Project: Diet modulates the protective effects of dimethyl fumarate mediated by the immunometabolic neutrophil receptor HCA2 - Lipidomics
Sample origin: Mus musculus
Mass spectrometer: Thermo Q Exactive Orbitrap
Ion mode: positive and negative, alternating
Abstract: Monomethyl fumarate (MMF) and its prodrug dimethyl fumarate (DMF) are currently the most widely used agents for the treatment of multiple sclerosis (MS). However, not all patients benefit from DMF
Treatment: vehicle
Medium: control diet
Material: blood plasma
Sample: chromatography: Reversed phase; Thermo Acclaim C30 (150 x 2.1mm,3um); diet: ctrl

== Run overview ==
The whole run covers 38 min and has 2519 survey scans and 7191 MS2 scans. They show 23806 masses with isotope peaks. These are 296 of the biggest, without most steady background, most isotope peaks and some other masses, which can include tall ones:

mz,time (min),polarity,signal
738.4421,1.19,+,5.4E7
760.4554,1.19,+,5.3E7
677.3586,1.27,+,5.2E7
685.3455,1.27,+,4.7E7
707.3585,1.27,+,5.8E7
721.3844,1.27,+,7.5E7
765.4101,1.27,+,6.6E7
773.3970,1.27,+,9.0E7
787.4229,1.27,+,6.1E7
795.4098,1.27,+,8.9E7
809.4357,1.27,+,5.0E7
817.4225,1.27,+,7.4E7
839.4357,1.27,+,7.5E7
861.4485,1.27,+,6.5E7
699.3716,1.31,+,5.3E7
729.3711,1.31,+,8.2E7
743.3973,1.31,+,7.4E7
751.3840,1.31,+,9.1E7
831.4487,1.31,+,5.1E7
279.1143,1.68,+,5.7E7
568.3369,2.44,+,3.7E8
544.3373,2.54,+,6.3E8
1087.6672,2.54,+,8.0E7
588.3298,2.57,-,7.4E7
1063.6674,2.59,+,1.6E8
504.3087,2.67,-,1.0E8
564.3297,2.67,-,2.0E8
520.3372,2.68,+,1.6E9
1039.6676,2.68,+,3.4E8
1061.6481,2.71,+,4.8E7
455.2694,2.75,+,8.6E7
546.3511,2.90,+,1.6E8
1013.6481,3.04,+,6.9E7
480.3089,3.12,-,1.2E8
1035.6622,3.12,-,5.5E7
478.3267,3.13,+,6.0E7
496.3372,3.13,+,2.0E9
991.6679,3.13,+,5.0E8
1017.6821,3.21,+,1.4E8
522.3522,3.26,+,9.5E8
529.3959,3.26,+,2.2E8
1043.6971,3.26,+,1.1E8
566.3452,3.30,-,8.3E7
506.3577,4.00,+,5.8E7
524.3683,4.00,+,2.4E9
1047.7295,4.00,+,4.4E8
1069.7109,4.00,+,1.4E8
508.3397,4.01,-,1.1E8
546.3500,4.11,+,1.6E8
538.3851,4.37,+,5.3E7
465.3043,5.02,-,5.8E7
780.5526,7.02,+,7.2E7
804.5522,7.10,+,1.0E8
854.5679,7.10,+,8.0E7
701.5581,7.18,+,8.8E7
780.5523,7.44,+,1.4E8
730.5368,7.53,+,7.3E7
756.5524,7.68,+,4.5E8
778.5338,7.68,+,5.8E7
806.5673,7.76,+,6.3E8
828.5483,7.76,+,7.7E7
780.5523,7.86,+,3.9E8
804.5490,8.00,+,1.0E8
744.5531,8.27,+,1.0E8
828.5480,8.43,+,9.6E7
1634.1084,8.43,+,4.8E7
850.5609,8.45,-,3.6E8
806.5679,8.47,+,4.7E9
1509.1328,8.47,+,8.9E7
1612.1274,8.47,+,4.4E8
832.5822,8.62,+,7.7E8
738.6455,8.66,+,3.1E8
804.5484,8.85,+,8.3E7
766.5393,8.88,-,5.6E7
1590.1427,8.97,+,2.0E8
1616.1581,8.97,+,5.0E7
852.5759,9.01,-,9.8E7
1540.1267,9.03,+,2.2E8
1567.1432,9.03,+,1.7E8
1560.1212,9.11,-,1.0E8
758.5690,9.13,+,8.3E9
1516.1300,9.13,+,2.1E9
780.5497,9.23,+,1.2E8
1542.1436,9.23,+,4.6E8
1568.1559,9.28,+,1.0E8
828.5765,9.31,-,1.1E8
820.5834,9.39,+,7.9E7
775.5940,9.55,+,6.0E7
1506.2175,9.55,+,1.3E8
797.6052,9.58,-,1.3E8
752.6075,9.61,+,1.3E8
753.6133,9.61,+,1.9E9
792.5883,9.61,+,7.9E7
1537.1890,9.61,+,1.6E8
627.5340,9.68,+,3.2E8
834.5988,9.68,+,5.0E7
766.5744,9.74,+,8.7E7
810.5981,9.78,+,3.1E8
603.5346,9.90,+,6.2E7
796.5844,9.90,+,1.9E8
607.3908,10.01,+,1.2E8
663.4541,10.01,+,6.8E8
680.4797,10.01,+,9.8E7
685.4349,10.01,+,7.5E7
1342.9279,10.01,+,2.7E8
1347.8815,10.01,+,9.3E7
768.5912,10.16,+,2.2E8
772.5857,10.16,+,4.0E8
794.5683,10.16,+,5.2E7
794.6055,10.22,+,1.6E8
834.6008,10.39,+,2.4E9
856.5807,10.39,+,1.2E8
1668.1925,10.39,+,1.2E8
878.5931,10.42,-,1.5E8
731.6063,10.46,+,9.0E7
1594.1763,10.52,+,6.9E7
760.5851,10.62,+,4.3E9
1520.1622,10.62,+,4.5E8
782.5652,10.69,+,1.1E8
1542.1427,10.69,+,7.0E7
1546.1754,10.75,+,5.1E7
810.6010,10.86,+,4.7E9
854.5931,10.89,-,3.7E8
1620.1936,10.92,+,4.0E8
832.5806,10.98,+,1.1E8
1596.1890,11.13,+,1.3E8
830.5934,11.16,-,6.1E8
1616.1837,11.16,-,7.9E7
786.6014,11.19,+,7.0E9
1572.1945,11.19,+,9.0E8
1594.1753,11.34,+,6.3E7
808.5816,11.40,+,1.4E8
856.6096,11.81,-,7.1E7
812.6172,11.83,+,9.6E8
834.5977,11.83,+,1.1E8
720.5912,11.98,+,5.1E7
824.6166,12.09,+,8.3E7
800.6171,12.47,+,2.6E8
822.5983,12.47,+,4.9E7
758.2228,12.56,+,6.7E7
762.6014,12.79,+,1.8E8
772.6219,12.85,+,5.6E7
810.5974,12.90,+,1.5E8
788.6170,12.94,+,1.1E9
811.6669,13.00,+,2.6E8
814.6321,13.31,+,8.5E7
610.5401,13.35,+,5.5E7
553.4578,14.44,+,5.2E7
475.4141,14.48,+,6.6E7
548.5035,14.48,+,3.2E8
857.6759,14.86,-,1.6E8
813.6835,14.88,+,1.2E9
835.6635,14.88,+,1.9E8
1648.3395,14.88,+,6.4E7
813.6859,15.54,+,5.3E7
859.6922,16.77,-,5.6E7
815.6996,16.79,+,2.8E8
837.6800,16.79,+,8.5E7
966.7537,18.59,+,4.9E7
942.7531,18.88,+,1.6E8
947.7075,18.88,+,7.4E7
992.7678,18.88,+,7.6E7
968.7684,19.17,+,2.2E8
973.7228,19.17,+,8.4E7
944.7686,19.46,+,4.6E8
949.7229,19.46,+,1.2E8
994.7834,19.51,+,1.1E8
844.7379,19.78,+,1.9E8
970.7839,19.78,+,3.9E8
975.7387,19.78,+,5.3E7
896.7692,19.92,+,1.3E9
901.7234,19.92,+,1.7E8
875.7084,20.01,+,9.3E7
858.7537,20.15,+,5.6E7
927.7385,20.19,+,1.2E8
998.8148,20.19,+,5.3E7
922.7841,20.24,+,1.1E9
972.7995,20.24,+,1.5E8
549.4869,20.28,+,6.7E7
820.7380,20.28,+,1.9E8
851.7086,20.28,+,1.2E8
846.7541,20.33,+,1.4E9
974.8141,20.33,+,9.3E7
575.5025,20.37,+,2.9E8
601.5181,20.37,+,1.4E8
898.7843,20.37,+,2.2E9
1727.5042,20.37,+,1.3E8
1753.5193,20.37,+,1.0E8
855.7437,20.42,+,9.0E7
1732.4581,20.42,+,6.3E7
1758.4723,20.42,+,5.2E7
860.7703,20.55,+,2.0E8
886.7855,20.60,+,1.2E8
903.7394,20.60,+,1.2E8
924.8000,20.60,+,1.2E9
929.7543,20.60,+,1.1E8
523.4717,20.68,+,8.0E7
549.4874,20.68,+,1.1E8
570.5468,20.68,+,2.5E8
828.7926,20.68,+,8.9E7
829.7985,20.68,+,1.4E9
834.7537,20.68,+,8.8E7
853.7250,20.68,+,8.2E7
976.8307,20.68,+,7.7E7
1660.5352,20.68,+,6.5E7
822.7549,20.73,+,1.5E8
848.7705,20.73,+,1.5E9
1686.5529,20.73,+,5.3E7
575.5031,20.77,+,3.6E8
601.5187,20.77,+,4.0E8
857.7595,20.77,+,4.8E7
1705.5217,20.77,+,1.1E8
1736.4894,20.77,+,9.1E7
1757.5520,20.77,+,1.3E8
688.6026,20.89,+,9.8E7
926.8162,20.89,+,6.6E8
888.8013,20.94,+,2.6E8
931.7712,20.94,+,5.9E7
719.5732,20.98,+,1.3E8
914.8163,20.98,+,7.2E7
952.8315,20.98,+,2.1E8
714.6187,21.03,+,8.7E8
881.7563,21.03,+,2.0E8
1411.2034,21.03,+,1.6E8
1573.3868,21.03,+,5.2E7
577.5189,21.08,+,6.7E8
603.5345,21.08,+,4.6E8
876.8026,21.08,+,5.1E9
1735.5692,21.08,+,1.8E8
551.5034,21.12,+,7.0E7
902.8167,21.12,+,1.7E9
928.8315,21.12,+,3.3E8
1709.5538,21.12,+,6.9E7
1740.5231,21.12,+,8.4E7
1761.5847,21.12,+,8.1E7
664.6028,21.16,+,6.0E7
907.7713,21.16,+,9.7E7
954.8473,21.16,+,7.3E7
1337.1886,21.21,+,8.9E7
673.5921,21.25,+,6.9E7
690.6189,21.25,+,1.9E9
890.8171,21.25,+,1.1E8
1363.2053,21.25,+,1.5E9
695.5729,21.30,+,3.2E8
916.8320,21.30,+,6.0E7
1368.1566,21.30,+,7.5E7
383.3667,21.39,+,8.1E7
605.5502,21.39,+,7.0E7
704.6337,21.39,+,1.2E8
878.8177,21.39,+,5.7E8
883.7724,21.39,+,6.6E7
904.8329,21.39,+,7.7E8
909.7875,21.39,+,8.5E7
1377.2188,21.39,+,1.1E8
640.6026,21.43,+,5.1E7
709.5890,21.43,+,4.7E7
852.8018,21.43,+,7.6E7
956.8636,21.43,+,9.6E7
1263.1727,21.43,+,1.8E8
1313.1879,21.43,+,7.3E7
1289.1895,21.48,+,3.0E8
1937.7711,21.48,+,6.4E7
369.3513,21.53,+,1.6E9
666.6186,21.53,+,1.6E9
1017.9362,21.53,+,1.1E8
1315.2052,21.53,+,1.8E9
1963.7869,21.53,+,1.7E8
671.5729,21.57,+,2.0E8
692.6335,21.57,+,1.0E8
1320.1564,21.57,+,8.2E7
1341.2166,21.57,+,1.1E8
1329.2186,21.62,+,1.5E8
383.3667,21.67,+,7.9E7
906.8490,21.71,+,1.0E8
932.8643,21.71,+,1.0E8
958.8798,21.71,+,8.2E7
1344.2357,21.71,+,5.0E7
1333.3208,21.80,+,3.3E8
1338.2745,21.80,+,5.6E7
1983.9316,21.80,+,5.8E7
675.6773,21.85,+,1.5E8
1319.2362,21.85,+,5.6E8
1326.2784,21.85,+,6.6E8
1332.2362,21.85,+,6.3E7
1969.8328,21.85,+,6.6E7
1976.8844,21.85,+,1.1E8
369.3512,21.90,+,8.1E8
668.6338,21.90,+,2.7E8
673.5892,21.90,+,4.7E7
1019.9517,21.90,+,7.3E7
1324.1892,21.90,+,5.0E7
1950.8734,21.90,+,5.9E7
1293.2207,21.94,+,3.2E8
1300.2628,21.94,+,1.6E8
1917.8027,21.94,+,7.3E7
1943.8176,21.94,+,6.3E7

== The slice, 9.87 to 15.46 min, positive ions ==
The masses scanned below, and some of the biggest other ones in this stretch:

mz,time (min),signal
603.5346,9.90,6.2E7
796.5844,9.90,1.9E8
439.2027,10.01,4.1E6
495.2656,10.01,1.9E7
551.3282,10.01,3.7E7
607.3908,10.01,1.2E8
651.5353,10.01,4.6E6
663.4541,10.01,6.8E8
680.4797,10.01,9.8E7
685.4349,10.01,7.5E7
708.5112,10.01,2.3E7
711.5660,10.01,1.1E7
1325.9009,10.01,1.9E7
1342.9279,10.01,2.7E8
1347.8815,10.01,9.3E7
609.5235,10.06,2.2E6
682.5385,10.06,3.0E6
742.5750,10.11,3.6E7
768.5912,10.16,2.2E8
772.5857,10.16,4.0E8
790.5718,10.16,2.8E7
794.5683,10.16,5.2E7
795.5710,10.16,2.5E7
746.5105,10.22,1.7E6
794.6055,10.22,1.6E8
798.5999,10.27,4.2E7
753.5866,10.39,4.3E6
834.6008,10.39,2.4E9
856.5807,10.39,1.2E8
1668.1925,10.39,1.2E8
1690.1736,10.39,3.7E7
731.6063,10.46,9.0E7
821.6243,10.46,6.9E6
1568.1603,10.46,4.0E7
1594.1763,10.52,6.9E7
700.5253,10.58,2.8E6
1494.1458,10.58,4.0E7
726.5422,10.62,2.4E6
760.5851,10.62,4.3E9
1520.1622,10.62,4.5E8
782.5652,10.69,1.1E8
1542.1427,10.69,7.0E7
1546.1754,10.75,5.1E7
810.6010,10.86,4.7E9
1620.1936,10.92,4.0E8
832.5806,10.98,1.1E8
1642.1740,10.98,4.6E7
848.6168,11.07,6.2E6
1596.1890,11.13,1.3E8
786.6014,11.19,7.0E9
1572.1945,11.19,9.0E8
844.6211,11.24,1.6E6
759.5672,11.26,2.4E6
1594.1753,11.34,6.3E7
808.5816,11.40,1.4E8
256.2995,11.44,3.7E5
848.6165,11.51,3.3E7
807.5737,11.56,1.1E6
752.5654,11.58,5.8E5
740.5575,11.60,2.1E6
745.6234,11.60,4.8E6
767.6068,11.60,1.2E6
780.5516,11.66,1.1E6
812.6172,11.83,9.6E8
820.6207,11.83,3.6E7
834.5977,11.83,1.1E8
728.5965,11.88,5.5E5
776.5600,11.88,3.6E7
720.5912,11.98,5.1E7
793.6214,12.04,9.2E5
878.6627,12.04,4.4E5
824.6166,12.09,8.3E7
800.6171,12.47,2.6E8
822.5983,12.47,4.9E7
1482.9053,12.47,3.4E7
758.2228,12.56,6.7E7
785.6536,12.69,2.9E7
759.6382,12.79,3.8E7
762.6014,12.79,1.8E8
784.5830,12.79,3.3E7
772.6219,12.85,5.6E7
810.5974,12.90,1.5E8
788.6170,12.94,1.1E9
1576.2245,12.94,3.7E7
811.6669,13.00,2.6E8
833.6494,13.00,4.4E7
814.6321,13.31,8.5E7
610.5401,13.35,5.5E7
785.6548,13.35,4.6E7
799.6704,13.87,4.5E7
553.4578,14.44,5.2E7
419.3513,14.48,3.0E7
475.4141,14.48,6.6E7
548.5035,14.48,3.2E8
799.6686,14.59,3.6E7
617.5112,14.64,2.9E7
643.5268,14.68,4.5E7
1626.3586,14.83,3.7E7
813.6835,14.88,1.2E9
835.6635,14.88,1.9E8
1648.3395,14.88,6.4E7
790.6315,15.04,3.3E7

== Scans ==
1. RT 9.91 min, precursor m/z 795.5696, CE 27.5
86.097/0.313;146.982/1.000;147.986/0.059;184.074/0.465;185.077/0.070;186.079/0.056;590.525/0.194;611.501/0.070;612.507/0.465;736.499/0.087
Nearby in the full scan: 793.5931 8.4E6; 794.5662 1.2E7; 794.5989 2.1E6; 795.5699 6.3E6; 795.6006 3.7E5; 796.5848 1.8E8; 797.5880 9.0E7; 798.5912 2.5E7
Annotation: Best ion formula, uncertain: C45H81NO8P+. The selected precursor is its M+1 isotope peak. Confidence 0.83.

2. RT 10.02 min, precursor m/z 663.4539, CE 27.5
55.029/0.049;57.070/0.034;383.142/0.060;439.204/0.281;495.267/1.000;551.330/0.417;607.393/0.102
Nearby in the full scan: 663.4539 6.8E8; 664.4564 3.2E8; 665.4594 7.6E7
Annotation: [M+H]+ of Tris(2,4-di-tert-butylphenyl)phosphate (C42H63O4P); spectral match. CC(C)(C)c1ccc(OP(=O)(Oc2ccc(C(C)(C)C)cc2C(C)(C)C)Oc2ccc(C(C)(C)C)cc2C(C)(C)C)c(C(C)(C)C)c1. Belongs to Organic acids and derivatives > Organic phosphoric acids and derivatives.
Annotated peaks:
383.142 = C22H24O4P+
439.204 = C26H32O4P+
495.267 = C30H40O4P+ (loss of C12H24)
551.330 = C34H48O4P+ (loss of C8H16)
607.393 = C38H56O4P+ (loss of C4H8)

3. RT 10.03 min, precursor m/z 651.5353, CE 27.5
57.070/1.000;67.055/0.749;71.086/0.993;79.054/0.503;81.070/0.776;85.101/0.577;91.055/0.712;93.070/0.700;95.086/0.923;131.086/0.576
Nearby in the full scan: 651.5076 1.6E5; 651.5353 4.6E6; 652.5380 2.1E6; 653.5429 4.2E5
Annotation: Best ion formula, uncertain: C43H71O4+.
Annotated peaks:
57.070 = C4H9+
67.055 = C5H7+
71.086 = C5H11+
79.054 = C6H7+
81.070 = C6H9+
85.101 = C6H13+
91.055 = C7H7+
93.070 = C7H9+
95.086 = C7H11+
131.086 = C10H11+

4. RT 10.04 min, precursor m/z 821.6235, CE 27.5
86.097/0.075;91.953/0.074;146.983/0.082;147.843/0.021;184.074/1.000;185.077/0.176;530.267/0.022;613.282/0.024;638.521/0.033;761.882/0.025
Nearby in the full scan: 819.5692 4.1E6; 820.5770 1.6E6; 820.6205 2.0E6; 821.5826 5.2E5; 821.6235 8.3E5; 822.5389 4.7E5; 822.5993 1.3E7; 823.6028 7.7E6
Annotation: Likely the lipid PC O-40:6 (C48H86NO7P, [M+H]+). The selected precursor is its M+1 isotope peak. Confidence 0.78.

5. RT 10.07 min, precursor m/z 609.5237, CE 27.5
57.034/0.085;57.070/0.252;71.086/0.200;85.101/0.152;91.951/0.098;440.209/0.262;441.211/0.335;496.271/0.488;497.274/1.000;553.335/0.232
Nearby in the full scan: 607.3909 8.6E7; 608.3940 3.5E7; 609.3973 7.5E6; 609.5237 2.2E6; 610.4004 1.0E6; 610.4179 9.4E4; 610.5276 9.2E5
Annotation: Best ion formula, uncertain: C41H69O3+. Another ion of the same compound would help confirm this. Some main peaks are unassigned, so the spectrum may be mixed. The spectrum may be mixed.

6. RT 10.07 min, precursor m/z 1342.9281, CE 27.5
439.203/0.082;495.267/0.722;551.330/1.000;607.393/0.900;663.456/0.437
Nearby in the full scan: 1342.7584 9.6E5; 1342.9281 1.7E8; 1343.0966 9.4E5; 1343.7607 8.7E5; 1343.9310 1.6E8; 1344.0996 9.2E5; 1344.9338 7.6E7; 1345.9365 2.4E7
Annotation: Elutes with scan 2, and the two masses fit one molecule, C42H63O4P, as [M+H]+ there and [2M+NH4]+ here. That would make the ion C84H130NO8P2+.

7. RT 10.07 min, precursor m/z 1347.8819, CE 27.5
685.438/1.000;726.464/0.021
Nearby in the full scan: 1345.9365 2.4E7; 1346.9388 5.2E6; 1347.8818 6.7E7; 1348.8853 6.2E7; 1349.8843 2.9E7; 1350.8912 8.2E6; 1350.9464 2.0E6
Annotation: Comes out with scan 2, and together they fit one molecule, C42H63O4P, as [M+H]+ there and [2M+Na]+ here. That would make the ion C84H126NaO8P2+.

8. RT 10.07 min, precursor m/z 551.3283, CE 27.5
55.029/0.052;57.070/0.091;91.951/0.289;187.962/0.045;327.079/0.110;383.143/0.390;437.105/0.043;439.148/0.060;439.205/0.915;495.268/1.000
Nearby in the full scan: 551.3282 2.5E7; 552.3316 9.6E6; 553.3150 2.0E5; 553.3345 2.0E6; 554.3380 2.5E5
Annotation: Appears at about the same time as scan 2, whose fragments include this mass, so it may be a piece formed before the scan. From this scan alone: [M+H]+ of C34H47O4P; best candidate, uncertain: bis(2,4-ditert-butylphenyl) phenyl phosphate, CC(C)(C)c1ccc(OP(=O)(Oc2ccccc2)Oc2ccc(C(C)(C)C)cc2C(C)(C)C)c(C(C)(C)C)c1. Confidence 0.53. Class: Organic phosphoric acids and derivatives.
Structure candidates for C34H47O4P [M+H]+, most likely first:
bis(2,4-ditert-butylphenyl) phenyl phosphate, CC(C)(C)c1ccc(OP(=O)(Oc2ccccc2)Oc2ccc(C(C)(C)C)cc2C(C)(C)C)c(C(C)(C)C)c1, p=0.53
other, p=0.47
Annotated peaks:
57.070 = C4H9+
327.079 = C18H16O4P+
383.143 = C22H24O4P+ (loss of C12H24)
439.205 = C26H32O4P+ (loss of C8H16)
495.268 = C30H40O4P+ (loss of C4H8)

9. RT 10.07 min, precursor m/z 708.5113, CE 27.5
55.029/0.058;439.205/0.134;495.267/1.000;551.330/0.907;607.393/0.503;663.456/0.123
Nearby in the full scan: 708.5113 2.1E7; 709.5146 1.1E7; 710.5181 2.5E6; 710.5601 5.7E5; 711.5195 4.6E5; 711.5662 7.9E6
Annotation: Mass differences fit C2H7N to 663.456. Fragments with one fitting formula: 55.029 C2H3N2+. No formula scored well. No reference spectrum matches.

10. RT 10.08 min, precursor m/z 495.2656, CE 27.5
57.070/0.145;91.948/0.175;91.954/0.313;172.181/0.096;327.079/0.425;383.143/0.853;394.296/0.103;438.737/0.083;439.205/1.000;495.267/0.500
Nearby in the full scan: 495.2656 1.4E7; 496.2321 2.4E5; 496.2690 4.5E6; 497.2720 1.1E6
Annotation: Comes out with scan 2, whose fragments include this mass, so it may be a piece formed before the scan. Without that clue: Ion C30H40O4P+, likely [M+H]+ of C30H39O4P; structure open. Confidence 0.87.
Structure candidates for C30H39O4P [M+H]+, most likely first:
tris(4-tert-butylphenyl) phosphate, CC(C)(C)c1ccc(OP(=O)(Oc2ccc(C(C)(C)C)cc2)Oc2ccc(C(C)(C)C)cc2)cc1, p=0.23
Tris(tert-butylphenyl) phosphate, CC(C)(C)c1ccccc1OP(=O)(Oc1ccccc1C(C)(C)C)Oc1ccccc1C(C)(C)C, p=0.08
other, p=0.69
Annotated peaks:
57.070 = C4H9+
327.079 = C18H16O4P+ (loss of C12H24)
383.143 = C22H24O4P+ (loss of C8H16)
439.205 = C26H32O4P+ (loss of C4H8)
495.267 = C30H40O4P+ precursor

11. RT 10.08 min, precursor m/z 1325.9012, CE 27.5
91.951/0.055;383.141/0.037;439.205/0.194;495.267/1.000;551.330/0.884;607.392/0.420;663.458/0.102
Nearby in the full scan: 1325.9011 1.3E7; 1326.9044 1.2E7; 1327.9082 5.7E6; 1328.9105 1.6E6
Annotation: Appears at about the same time as scan 2, and together they fit one molecule, C42H63O4P, as [M+H]+ there and [2M+H]+ here. The ion is then C84H127O8P2+.

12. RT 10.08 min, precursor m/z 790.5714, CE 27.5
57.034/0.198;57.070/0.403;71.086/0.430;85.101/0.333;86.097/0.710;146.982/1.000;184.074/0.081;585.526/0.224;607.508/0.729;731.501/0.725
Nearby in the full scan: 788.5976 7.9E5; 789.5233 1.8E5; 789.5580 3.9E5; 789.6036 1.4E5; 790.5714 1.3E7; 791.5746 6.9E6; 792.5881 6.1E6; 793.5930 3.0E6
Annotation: Ion C44H82NNaO7P+, likely [M+Na]+ of C44H82NO7P; structure open. Confidence 0.77. Class: Glycerophospholipids.
Annotated peaks:
57.034 = C3H5O+
57.070 = C4H9+
71.086 = C5H11+
85.101 = C6H13+
86.097 = C5H12N+
146.982 = C2H5NaO4P+
731.501 = C41H73NaO7P+ (loss of C3H9N)

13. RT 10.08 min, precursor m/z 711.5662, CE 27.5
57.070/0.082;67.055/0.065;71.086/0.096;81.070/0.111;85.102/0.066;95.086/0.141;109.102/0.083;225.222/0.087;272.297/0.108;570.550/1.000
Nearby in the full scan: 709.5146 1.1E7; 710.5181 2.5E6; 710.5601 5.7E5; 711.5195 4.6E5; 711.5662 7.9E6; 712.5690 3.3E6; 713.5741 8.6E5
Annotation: Mass differences fit C2H8NO4P to 570.550. Fragments with one fitting formula: 109.102 C8H13+, 95.086 C7H11+, 85.102 C6H13+, 81.070 C6H9+, 71.086 C5H11+, 67.055 C5H7+, 57.070 C4H9+. Candidate ion formulas, none certain: C44H75N2O5+ 0.11. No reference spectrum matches.

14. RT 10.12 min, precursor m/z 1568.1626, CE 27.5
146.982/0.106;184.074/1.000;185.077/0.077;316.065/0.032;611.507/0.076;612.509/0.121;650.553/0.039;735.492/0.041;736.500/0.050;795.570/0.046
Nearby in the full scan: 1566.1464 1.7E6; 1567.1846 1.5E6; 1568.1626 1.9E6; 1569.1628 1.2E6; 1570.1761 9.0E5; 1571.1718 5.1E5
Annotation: Likely the lipid PC O-36:4;O (C44H82NO8P, [2M+H]+). Another ion of the same compound would help confirm this. Confidence 0.75.
Annotated peaks:
146.982 = C3HNO6+•
184.074 = C5H15NO4P+

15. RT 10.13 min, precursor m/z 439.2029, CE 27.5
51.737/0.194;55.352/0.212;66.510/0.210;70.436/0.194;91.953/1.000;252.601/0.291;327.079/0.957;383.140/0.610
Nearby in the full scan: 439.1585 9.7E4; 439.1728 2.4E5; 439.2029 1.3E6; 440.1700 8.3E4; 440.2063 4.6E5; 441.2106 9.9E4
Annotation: Elutes with scan 2, which has this ion among its fragments, so it may be a piece formed before the scan. From this scan alone: Best ion formula, uncertain: C26H32O4P+. Some main peaks are unassigned, so the spectrum may be mixed.

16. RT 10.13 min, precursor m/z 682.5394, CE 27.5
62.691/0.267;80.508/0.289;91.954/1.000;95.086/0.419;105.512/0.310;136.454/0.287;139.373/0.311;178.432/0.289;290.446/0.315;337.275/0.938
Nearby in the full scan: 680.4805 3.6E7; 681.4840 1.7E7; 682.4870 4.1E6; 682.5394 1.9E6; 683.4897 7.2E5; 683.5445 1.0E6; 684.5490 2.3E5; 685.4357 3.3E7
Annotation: Best ion formula, uncertain: C43H72NO5+. Some main peaks are unassigned, so the spectrum may be mixed. The spectrum may be mixed.

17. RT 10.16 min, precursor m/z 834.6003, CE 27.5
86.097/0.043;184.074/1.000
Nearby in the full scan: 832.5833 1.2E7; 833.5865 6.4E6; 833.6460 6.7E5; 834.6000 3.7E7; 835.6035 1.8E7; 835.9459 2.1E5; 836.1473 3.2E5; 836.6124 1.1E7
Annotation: Lipid PC 40:6 (C48H84NO8P, [M+H]+); chains and positions are not fixed. Confidence 0.98.
Annotated peaks:
86.097 = C5H12N+
184.074 = C5H15NO4P+

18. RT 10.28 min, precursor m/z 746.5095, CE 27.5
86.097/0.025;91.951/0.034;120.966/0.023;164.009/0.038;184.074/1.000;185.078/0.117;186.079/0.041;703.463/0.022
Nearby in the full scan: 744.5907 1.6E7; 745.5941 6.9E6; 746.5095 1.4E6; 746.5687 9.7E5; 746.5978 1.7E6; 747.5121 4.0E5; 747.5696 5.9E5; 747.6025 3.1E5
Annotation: Composition C41H74NNaO7P+; not identified further. Confidence 0.97. Class: Glycerophospholipids. Another ion of the same compound would help confirm this.

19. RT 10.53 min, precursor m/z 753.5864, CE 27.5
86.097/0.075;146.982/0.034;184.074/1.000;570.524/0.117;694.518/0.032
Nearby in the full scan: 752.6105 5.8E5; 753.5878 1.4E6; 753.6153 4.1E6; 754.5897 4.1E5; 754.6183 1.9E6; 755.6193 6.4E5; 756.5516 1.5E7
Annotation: Composition C41H83N2NaO6P+; not identified further. Confidence 0.91. Class: Sphingolipids.
Annotated peaks:
86.097 = C5H12N+

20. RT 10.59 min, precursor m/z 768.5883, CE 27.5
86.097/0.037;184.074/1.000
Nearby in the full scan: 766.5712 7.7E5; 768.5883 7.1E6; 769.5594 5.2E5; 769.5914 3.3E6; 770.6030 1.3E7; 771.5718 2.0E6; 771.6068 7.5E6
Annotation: This mass peaks at the same time as that of scan 12, and the two masses fit one molecule, C44H82NO7P, as [M+Na]+ there and [M+H]+ here. ether phosphatidylcholine; PC O-36:4; C44H82NO7P; [M+H]+.
Annotated peaks:
184.074 = C5H15NO4P+

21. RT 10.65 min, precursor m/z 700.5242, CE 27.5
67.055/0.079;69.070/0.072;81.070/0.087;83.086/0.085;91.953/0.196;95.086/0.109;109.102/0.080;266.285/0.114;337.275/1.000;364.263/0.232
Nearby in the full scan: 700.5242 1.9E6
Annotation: Composition C39H75NO7P+; not identified further. Confidence 1.00. Class: Glycerophospholipids.
Annotated peaks:
67.055 = C5H7+
69.070 = C5H9+
81.070 = C6H9+
83.086 = C6H11+
95.086 = C7H11+
109.102 = C8H13+
266.285 = C18H36N+
337.275 = C21H37O3+

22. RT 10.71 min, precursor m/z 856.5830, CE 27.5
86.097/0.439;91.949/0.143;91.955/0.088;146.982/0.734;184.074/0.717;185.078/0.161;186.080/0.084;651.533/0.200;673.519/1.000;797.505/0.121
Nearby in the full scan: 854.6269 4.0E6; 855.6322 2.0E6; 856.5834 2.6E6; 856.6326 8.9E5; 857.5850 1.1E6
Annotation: This mass peaks at the same time as that of scan 17, and the two masses fit one molecule, C48H84NO8P, as [M+H]+ there and [M+Na]+ here. Lipid PC 40:6 (C48H84NO8P, [M+Na]+); chains and positions are not fixed. Another ion of the same compound would help confirm this. Confidence 0.91.
Annotated peaks:
86.097 = C5H12N+
146.982 = C2H5NaO4P+

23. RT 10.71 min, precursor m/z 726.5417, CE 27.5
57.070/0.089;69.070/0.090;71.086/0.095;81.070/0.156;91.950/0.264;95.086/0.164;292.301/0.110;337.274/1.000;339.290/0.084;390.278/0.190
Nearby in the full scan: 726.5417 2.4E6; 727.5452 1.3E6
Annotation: Composition C41H77NO7P+; not identified further. Confidence 0.99. Class: Glycerophospholipids.
Annotated peaks:
57.070 = C4H9+
69.070 = C5H9+
71.086 = C5H11+
81.070 = C6H9+
95.086 = C7H11+
292.301 = C20H38N+
337.274 = C21H37O3+
339.290 = C21H39O3+

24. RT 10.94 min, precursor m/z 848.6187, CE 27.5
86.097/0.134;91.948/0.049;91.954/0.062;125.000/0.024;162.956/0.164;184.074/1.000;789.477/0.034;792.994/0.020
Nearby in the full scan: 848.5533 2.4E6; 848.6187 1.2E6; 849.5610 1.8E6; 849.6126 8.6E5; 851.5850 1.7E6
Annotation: Ion C49H87NO8P+, likely [M+H]+ of C49H86NO8P; structure open. Confidence 0.92. Class: Glycerophospholipids. This scan alone may not settle the call. The spectrum may be mixed.
Annotated peaks:
86.097 = C5H12N+
184.074 = C5H15NO4P+

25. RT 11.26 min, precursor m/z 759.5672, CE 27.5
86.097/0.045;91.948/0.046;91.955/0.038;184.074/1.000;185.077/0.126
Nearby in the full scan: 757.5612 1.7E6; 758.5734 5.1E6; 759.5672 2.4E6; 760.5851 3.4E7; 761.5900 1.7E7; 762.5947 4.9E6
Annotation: Likely the lipid PC 34:2 (C42H80NO8P, [M+H]+). The selected precursor is its M+1 isotope peak. Confidence 0.81.

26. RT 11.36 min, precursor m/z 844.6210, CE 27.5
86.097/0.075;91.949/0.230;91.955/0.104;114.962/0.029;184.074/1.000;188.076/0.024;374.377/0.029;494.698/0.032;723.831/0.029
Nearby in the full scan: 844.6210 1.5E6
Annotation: ether phosphatidylcholine; PC O-42:8; C50H86NO7P; [M+H]+.
Annotated peaks:
86.097 = C5H12N+
184.074 = C5H15NO4P+

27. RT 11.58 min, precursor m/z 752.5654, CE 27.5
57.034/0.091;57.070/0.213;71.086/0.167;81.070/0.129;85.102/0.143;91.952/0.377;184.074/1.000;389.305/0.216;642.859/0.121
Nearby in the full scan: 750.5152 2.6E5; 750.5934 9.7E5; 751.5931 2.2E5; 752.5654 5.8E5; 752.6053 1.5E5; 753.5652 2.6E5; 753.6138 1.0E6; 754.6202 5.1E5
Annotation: Fragments with one fitting formula: 85.102 C6H13+, 81.070 C6H9+, 71.086 C5H11+, 57.070 C4H9+, 57.034 C3H5O+. No formula scored well. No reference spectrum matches.

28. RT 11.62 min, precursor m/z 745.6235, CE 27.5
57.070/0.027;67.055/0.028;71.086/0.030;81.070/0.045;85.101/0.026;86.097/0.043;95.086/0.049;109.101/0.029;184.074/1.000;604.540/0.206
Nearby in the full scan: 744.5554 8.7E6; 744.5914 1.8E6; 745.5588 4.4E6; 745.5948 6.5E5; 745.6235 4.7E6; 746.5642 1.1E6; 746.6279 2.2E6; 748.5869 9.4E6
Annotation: Ion C42H86N2O6P+, likely [M+H]+ of C42H85N2O6P; structure open. Confidence 0.97.
Annotated peaks:
81.070 = C6H9+
86.097 = C5H12N+
95.086 = C7H11+
184.074 = C5H15NO4P+

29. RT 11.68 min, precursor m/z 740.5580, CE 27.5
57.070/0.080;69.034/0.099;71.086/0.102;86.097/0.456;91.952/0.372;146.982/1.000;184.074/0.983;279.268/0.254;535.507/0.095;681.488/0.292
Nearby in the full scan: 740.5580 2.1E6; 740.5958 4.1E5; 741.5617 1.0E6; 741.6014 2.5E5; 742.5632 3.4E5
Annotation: Composition C40H80NNaO7P+; not identified further. Confidence 0.98. Class: Glycerophospholipids.
Annotated peaks:
57.070 = C4H9+
69.034 = C4H5O+
71.086 = C5H11+
86.097 = C5H12N+
146.982 = C2H5NaO4P+
681.488 = C37H71NaO7P+ (loss of C3H9N)

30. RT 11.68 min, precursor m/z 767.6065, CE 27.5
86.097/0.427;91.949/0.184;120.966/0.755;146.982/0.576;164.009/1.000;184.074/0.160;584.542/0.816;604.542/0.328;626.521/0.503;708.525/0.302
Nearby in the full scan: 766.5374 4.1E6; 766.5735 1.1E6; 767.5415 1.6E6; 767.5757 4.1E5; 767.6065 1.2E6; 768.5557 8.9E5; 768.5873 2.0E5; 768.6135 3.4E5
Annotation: Appears at about the same time as scan 28, and together they fit one molecule, C42H85N2O6P, as [M+H]+ there and [M+Na]+ here. Likely the lipid PE-Cer 40:1;O2 (C42H85N2O6P, [M+Na]+). Confidence 0.74. The spectrum may be mixed.
Annotated peaks:
86.097 = C5H12N+
146.982 = C2H5NaO4P+
164.009 = C2H8NNaO4P+

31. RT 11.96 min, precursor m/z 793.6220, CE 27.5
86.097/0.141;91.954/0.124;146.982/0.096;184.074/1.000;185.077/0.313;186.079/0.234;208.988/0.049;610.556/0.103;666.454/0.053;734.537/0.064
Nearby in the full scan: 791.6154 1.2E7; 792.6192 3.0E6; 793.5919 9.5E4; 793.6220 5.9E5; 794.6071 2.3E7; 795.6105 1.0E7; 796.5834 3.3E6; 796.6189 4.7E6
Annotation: Best ion formula, uncertain: C44H87N2NaO6P+. Another ion of the same compound would help confirm this. Confidence 0.72.
Annotated peaks:
86.097 = C5H12N+
146.982 = C2H5NaO4P+

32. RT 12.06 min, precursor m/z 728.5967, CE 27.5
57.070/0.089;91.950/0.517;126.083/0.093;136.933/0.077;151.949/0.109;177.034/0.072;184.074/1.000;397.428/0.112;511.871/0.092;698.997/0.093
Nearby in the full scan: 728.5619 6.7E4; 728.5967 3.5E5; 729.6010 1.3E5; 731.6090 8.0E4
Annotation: Best ion formula, uncertain: C42H83NO6P+. Confidence 0.55.
Annotated peaks:
57.070 = C4H9+
184.074 = C5H15NO4P+

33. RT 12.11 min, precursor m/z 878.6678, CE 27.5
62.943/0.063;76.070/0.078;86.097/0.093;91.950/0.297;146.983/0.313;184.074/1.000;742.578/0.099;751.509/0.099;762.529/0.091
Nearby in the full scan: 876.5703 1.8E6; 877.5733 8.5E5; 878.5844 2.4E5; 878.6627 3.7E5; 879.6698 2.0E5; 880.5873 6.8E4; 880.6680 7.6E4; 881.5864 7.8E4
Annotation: Best ion formula, uncertain: C51H93NO8P+.
Annotated peaks:
86.097 = C5H12N+
184.074 = C5H15NO4P+

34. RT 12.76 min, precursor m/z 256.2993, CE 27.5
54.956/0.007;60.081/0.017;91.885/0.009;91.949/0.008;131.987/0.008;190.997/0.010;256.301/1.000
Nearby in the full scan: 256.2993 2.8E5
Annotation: Composition C17H38N+; not identified further.

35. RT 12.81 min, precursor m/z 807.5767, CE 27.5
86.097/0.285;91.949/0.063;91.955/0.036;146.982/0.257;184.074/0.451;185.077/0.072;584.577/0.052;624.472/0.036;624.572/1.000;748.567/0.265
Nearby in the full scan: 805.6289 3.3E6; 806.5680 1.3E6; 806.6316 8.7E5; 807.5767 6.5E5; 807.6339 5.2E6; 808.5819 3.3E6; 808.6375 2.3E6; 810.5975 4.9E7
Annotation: Tentatively the lipid PC 38:6 (C46H80NO8P, [M+H]+). The selected precursor is its M+1 isotope peak. Confidence 0.59. The spectrum may be mixed.

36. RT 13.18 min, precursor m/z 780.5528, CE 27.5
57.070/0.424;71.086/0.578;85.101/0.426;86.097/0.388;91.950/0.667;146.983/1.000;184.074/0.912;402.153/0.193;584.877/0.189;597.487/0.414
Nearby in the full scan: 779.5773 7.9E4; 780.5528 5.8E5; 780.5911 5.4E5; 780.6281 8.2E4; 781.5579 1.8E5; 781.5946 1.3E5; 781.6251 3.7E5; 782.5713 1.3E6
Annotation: Composition C42H80NNaO8P+; not identified further. Confidence 0.98. Class: Glycerophospholipids. Another ion of the same compound would help confirm this.
Annotated peaks:
57.070 = C4H9+
71.086 = C5H11+
85.101 = C6H13+
86.097 = C5H12N+
146.983 = C2H5NaO4P+

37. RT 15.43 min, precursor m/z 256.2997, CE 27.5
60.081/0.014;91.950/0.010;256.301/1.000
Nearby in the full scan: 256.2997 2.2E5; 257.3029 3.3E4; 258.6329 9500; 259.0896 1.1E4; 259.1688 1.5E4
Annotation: [M]+ of C17H38N: Trimethyltetradecylammonium, CCCCCCCCCCCCCC[N+](C)(C)C, or an isomer much like it. Confidence 0.92. Class: Organonitrogen compounds.
Annotated peaks:
60.081 = C3H10N+ (loss of C14H28)
256.301 = C17H38N+ precursor

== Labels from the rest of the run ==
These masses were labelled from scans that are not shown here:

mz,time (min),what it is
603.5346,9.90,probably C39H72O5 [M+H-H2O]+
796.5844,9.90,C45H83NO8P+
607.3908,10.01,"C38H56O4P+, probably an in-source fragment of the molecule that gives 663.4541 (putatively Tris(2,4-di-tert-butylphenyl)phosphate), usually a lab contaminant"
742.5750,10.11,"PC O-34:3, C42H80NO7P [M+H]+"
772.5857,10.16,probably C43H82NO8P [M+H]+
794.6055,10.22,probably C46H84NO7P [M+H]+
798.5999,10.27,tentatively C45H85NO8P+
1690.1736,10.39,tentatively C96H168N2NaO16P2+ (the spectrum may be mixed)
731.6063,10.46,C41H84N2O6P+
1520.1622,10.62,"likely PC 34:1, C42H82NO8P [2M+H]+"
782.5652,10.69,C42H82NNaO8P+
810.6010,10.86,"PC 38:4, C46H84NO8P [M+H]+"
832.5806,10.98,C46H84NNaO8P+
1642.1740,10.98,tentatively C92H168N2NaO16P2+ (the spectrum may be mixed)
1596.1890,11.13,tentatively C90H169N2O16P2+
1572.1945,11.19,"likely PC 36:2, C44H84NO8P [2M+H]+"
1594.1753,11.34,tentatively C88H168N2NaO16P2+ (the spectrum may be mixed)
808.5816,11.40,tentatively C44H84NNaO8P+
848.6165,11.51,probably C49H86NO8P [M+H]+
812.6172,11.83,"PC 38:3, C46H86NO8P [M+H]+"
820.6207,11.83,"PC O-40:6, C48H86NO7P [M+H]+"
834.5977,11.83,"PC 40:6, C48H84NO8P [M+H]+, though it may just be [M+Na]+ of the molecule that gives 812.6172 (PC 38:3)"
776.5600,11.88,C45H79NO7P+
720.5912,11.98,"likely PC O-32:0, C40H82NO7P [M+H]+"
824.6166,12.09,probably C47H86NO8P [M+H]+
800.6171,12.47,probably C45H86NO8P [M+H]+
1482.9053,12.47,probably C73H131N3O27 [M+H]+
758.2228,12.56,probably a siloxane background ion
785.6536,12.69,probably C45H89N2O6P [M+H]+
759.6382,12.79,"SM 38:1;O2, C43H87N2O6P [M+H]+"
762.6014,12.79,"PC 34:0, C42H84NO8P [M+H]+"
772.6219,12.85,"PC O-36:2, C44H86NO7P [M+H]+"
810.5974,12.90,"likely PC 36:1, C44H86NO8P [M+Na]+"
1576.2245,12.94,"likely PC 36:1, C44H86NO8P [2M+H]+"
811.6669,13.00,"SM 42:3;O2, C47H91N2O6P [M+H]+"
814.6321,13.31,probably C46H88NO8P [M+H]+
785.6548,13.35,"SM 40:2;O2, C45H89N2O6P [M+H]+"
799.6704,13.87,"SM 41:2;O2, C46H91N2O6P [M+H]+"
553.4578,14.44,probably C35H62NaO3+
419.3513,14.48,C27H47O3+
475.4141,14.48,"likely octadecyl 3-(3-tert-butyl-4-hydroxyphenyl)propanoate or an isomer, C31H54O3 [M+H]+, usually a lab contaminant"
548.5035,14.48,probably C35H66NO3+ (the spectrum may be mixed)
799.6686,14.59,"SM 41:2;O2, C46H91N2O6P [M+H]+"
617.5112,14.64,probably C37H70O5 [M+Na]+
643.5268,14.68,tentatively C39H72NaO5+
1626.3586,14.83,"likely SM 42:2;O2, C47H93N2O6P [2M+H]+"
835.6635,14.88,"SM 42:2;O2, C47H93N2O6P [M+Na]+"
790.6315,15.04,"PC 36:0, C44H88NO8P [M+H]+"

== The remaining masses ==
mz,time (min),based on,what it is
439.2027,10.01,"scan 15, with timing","C26H32O4P+, probably an in-source fragment of the molecule that gives 663.4541 (putatively Tris(2,4-di-tert-butylphenyl)phosphate), usually a lab contaminant"
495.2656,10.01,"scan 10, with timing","C30H40O4P+, probably an in-source fragment of the molecule that gives 663.4541 (putatively Tris(2,4-di-tert-butylphenyl)phosphate), usually a lab contaminant"
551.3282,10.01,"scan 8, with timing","tentatively bis(2,4-ditert-butylphenyl) phenyl phosphate, C34H47O4P [M+H]+, usually a lab contaminant, though it may just be an in-source fragment of the molecule that gives 663.4541 (putatively Tris(2,4-di-tert-butylphenyl)phosphate), usually a lab contaminant"
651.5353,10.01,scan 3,tentatively C43H71O4+
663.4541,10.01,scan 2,"putatively Tris(2,4-di-tert-butylphenyl)phosphate, C42H63O4P [M+H]+, usually a lab contaminant"
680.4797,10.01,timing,"probably [M+NH4]+ of the molecule that gives 663.4541 (putatively Tris(2,4-di-tert-butylphenyl)phosphate), usually a lab contaminant"
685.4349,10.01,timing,"probably [M+Na]+ of the molecule that gives 663.4541 (putatively Tris(2,4-di-tert-butylphenyl)phosphate), usually a lab contaminant"
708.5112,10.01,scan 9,unknown
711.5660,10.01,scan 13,unknown
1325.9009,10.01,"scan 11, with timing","probably [2M+H]+ of the molecule that gives 663.4541 (putatively Tris(2,4-di-tert-butylphenyl)phosphate), usually a lab contaminant"
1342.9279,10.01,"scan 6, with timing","probably [2M+NH4]+ of the molecule that gives 663.4541 (putatively Tris(2,4-di-tert-butylphenyl)phosphate), usually a lab contaminant"
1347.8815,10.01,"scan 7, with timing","probably [2M+Na]+ of the molecule that gives 663.4541 (putatively Tris(2,4-di-tert-butylphenyl)phosphate), usually a lab contaminant"
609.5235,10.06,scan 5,tentatively C41H69O3+ (the spectrum may be mixed)
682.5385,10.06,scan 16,tentatively C43H72NO5+ (the spectrum may be mixed)
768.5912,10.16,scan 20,"PC O-36:4, C44H82NO7P [M+H]+"
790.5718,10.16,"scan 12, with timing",probably [M+Na]+ of the molecule that gives 768.5912 (PC O-36:4)
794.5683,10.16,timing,probably [M+Na]+ of the molecule that gives 772.5857 (C43H82NO8P)
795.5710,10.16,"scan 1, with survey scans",probably an isotope peak of 794.5683
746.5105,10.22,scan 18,probably C41H74NNaO7P+
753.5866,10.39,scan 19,C41H83N2NaO6P+
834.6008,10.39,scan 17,"PC 40:6, C48H84NO8P [M+H]+"
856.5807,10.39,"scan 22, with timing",probably [M+Na]+ of the molecule that gives 834.6008 (PC 40:6)
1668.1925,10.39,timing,probably [2M+H]+ of the molecule that gives 834.6008 (PC 40:6)
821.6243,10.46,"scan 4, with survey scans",probably an isotope peak of 820.6210
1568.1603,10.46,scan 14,"likely PC O-36:4;O, C44H82NO8P [2M+H]+"
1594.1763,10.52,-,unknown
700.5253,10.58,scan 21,C39H75NO7P+
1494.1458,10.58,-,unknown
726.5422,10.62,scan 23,C41H77NO7P+
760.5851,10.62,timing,probably [M+H]+ of the molecule that gives 1520.1622 (likely PC 34:1)
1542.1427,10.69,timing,probably [2M+Na]+ of the molecule that gives 782.5652 (C42H82NO8P)
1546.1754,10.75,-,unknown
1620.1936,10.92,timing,probably [2M+H]+ of the molecule that gives 810.6010 (PC 38:4)
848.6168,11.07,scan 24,probably C49H86NO8P [M+H]+ (the spectrum may be mixed)
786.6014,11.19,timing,probably [M+H]+ of the molecule that gives 1572.1945 (likely PC 36:2)
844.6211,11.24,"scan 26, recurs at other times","PC O-42:8, C50H86NO7P [M+H]+ (perhaps background, or a peak's tail)"
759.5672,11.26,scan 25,perhaps an isotope peak of C42H81NO8P+
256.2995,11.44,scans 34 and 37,"Trimethyltetradecylammonium or an isomer, C17H38N [M]+, usually a lab contaminant"
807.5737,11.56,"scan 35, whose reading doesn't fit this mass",unknown
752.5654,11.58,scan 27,unknown
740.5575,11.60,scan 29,C40H80NNaO7P+
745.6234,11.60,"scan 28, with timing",probably [M+H]+ of the molecule that gives 767.6068 (likely PE-Cer 40:1;O2)
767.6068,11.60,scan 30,"likely PE-Cer 40:1;O2, C42H85N2O6P [M+Na]+ (the spectrum may be mixed)"
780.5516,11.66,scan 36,probably C42H80NNaO8P+
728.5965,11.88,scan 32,tentatively C42H83NO6P+
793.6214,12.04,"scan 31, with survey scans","probably an isotope peak of 790.6121, and not the ion that its scan alone suggests"
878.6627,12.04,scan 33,tentatively C51H93NO8P+
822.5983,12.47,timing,probably [M+Na]+ of the molecule that gives 800.6171 (C45H86NO8P)
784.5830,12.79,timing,probably [M+Na]+ of the molecule that gives 762.6014 (PC 34:0)
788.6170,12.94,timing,probably [M+H]+ of the molecule that gives 810.5974 (likely PC 36:1)
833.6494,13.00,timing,probably [M+Na]+ of the molecule that gives 811.6669 (SM 42:3;O2)
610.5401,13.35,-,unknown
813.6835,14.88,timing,probably [M+H]+ of the molecule that gives 835.6635 (SM 42:2;O2)
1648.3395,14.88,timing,probably [2M+Na]+ of the molecule that gives 835.6635 (SM 42:2;O2)

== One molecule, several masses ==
- At 10.01 min, 9 masses probably come from one molecule, putatively Tris(2,4-di-tert-butylphenyl)phosphate (C42H63O4P), usually a lab contaminant: 663.4541 [M+H]+, 685.4349 [M+Na]+, 680.4797 [M+NH4]+, 1325.9009 [2M+H]+, 1347.8815 [2M+Na]+, 1342.9279 [2M+NH4]+, 439.2027 fragment, 495.2656 fragment and 607.3908 fragment.
- At 10.16 min, 2 masses probably come from one molecule, PC O-36:4 (C44H82NO7P): 768.5912 [M+H]+ and 790.5718 [M+Na]+.
- At 10.16 min, 2 masses probably come from one molecule, C43H82NO8P: 772.5857 [M+H]+ and 794.5683 [M+Na]+.
- At 10.39 min, 3 masses probably come from one molecule, PC 40:6 (C48H84NO8P): 834.6008 [M+H]+, 856.5807 [M+Na]+ and 1668.1925 [2M+H]+.
- At 10.62 min, 2 masses probably come from one molecule, likely PC 34:1 (C42H82NO8P): 1520.1622 [2M+H]+ and 760.5851 [M+H]+.
- At 10.69 min, 2 masses probably come from one molecule, C42H82NO8P: 782.5652 [M+Na]+ and 1542.1427 [2M+Na]+.
- At 10.86 min, 2 masses probably come from one molecule, PC 38:4 (C46H84NO8P): 810.6010 [M+H]+ and 1620.1936 [2M+H]+.
- At 11.19 min, 2 masses probably come from one molecule, likely PC 36:2 (C44H84NO8P): 1572.1945 [2M+H]+ and 786.6014 [M+H]+.
- At 11.60 min, 2 masses probably come from one molecule, likely PE-Cer 40:1;O2 (C42H85N2O6P): 767.6068 [M+Na]+ and 745.6234 [M+H]+.
- At 12.47 min, 2 masses probably come from one molecule, C45H86NO8P: 800.6171 [M+H]+ and 822.5983 [M+Na]+.
- At 12.79 min, 2 masses probably come from one molecule, PC 34:0 (C42H84NO8P): 762.6014 [M+H]+ and 784.5830 [M+Na]+.
- At 12.90 min, 2 masses probably come from one molecule, likely PC 36:1 (C44H86NO8P): 810.5974 [M+Na]+ and 788.6170 [M+H]+.
- At 13.00 min, 2 masses probably come from one molecule, SM 42:3;O2 (C47H91N2O6P): 811.6669 [M+H]+ and 833.6494 [M+Na]+.
- At 14.88 min, 3 masses probably come from one molecule, SM 42:2;O2 (C47H93N2O6P): 835.6635 [M+Na]+, 813.6835 [M+H]+ and 1648.3395 [2M+Na]+.